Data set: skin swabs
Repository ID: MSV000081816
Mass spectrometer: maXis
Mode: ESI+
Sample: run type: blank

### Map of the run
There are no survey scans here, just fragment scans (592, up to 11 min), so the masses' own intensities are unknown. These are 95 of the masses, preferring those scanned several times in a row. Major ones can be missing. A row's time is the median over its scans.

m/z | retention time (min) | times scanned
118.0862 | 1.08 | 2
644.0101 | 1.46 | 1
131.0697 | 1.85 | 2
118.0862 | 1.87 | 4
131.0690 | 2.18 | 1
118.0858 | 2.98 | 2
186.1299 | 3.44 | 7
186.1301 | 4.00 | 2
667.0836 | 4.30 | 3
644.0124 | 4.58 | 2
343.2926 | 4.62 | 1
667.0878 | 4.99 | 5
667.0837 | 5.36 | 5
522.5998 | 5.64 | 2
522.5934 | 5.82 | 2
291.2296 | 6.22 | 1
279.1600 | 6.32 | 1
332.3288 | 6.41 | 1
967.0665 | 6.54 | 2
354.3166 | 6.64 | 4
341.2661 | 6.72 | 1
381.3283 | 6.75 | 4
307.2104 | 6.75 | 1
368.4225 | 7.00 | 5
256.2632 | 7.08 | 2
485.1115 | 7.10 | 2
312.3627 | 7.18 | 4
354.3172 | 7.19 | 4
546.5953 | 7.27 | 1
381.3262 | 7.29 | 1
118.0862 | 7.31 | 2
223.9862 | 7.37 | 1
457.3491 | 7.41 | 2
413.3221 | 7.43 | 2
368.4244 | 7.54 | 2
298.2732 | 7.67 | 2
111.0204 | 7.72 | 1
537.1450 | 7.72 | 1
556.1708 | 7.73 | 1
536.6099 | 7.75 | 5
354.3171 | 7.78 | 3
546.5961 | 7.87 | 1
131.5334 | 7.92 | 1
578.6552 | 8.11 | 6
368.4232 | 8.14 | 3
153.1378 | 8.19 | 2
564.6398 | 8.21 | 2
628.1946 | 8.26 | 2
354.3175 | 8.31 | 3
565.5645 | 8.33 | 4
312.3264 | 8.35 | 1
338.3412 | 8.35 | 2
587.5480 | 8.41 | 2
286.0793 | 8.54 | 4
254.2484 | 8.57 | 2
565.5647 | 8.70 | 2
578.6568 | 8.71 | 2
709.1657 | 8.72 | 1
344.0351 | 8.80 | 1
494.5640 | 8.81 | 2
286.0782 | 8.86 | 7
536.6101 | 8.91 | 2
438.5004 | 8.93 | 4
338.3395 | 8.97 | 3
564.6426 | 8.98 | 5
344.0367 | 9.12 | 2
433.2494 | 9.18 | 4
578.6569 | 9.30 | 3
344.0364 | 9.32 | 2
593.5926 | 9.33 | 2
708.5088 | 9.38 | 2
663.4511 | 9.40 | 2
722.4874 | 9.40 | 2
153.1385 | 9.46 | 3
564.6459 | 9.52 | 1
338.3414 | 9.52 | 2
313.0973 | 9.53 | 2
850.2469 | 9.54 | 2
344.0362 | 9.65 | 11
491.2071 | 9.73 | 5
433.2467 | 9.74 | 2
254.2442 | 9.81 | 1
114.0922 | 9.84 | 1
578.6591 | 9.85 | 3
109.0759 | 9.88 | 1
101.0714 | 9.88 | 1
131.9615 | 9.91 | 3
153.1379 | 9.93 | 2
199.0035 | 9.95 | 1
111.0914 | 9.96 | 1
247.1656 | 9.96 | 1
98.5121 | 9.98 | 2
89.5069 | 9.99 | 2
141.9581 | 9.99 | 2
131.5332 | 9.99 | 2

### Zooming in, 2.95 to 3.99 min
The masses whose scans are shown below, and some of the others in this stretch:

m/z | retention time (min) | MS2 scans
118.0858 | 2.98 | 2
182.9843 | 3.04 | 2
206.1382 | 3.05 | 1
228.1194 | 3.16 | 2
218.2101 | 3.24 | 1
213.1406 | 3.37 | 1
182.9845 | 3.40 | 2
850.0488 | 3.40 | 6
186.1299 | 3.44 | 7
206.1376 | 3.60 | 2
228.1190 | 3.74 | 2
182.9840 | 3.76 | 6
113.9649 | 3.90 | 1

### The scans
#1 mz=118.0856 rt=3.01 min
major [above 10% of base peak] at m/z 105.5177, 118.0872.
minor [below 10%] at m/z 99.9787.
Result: Best ion formula, uncertain: C5H12NO2+. This scan alone may not settle the call.

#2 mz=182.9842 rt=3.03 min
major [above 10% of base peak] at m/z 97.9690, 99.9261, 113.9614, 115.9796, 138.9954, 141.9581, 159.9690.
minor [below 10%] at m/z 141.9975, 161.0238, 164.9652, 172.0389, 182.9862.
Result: Reads as inorganic or metal-containing ion. Estimated probability 0.80.

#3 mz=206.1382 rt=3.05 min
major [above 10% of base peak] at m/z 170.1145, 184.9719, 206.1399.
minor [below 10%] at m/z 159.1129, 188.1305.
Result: Best ion formula, uncertain: C9H20NO4+.

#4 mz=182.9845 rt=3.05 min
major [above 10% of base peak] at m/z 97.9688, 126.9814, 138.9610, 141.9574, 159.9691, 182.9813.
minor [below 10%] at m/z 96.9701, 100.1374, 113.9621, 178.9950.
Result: Reads as inorganic or metal-containing ion. Estimated probability 0.80.

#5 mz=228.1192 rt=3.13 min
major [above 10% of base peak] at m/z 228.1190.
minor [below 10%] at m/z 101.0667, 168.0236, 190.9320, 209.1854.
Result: Best ion formula, uncertain: C9H19NNaO4+. Another ion of the same compound would help confirm this.

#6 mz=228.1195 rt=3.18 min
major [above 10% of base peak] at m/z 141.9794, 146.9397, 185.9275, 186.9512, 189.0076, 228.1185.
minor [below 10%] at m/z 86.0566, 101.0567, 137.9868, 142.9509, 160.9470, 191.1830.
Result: Composition C9H19NNaO4+; not identified further. Another ion of the same compound would help confirm this.

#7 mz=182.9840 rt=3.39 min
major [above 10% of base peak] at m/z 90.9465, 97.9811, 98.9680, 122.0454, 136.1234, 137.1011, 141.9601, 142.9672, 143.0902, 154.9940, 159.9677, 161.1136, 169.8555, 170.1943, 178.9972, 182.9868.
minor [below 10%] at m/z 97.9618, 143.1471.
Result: Reads as iron adduct ion (FeC5H7N2O2+). This scan alone may not settle the call. Estimated probability 0.69.

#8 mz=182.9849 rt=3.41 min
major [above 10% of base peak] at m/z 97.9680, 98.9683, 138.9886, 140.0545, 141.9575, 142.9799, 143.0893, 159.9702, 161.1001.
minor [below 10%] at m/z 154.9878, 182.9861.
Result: Reads as iron adduct ion (FeC5H7N2O2+). Estimated probability 0.70.

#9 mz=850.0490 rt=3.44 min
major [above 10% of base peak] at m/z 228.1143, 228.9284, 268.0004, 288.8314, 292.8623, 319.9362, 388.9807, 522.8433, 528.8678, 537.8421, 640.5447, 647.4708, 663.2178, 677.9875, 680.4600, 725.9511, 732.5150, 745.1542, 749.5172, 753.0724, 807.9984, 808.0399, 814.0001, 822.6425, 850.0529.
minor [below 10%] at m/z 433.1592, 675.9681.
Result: Mass differences fit C2H2O to 808.0399, C3H6 to 807.9984. Formula: undetermined. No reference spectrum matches.

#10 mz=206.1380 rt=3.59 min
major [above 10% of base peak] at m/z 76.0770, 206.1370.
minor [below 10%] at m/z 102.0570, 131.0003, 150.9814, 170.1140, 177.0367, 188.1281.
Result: [M+H]+ of C9H19NO4; best candidate, uncertain: Dexpanthenol, CC(C)(CO)C(O)C(=O)NCCCO. This scan alone may not settle the call. Estimated probability 0.70.
Fragment ions: 76.0770: C3H10NO+ | 188.1281: C9H18NO3+ | 206.1370: C9H20NO4+ precursor
Candidates for C9H19NO4 [M+H]+, with the chance of each: Dexpanthenol, CC(C)(CO)C(O)C(=O)NCCCO (0.70) | 2,4-dihydroxy-N-(3-hydroxypropyl)-2,3-dimethylbutanamide, CC(CO)C(C)(O)C(=O)NCCCO (0.03) | none of these (0.27)

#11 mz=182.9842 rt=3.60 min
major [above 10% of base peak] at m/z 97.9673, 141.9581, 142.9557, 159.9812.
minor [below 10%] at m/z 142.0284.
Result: Reads as inorganic or metal-containing ion. This scan alone may not settle the call. Estimated probability 0.78.

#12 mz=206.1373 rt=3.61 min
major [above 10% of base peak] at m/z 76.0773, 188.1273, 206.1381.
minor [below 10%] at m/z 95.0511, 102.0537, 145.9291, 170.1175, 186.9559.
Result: [M+H]+ of C9H19NO4, probably Dexpanthenol, CC(C)(CO)C(O)C(=O)NCCCO. Estimated probability 0.81. Class: Fatty Acyls.
Fragment ions: 76.0773: C3H10NO+ | 102.0537: C4H8NO2+ (*C(=O)NCCCO) | 170.1175: C9H16NO2+ | 188.1273: C9H18NO3+ | 206.1381: C9H20NO4+ precursor
Candidates for C9H19NO4 [M+H]+, with the chance of each: Dexpanthenol, CC(C)(CO)C(O)C(=O)NCCCO (0.81) | none of these (0.19)

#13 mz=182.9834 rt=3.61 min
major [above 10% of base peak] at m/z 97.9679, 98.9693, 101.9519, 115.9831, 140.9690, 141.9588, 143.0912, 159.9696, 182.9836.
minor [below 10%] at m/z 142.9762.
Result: Reads as inorganic or metal-containing ion. This scan alone may not settle the call. Estimated probability 0.67.

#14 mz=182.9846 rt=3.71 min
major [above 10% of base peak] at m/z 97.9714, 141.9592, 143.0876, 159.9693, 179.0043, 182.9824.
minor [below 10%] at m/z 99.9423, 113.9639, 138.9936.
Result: Reads as inorganic or metal-containing ion. Estimated probability 0.80.

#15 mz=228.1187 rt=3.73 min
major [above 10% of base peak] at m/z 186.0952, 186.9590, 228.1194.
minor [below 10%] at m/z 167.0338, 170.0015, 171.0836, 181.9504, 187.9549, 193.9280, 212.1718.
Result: Best ion formula, uncertain: C9H19NNaO4+. Another ion of the same compound would help confirm this.

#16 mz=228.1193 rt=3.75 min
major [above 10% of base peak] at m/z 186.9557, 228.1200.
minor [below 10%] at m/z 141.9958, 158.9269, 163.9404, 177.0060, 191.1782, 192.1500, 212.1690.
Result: Best ion formula, uncertain: C9H19NNaO4+. Another ion of the same compound would help confirm this.

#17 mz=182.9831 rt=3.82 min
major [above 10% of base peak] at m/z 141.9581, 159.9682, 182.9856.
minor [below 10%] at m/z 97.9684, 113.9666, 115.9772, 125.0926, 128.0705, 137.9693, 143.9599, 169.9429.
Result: Reads as inorganic or metal-containing ion. Estimated probability 0.80.

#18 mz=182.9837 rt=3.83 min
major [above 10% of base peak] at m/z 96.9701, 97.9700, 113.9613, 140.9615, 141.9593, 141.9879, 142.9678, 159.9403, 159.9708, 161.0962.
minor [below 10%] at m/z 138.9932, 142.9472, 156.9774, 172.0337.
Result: Reads as inorganic or metal-containing ion. Estimated probability 0.80.

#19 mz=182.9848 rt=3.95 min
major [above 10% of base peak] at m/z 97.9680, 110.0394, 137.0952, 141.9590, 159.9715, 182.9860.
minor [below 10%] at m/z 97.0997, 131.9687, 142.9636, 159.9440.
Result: Reads as inorganic or metal-containing ion. Estimated probability 0.80.

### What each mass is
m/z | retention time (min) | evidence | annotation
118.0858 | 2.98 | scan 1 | tentatively C5H12NO2+
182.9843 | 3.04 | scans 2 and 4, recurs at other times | probably an inorganic or metal-containing ion (perhaps background, or a peak's tail)
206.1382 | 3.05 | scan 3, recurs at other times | tentatively C9H20NO4+ (perhaps background, or a peak's tail)
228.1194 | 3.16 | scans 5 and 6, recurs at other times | tentatively C9H19NNaO4+ (perhaps background, or a peak's tail)
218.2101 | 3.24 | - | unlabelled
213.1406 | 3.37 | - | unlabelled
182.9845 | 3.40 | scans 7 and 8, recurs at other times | probably an iron adduct ion (perhaps background, or a peak's tail)
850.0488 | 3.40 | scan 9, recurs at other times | unlabelled (perhaps background, or a peak's tail)
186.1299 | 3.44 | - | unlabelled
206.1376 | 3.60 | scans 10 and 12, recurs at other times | likely Dexpanthenol, C9H19NO4 [M+H]+ (perhaps background, or a peak's tail)
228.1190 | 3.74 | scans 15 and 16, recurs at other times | tentatively C9H19NNaO4+ (perhaps background, or a peak's tail)
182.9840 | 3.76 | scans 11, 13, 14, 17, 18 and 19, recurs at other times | probably an inorganic or metal-containing ion (perhaps background, or a peak's tail)
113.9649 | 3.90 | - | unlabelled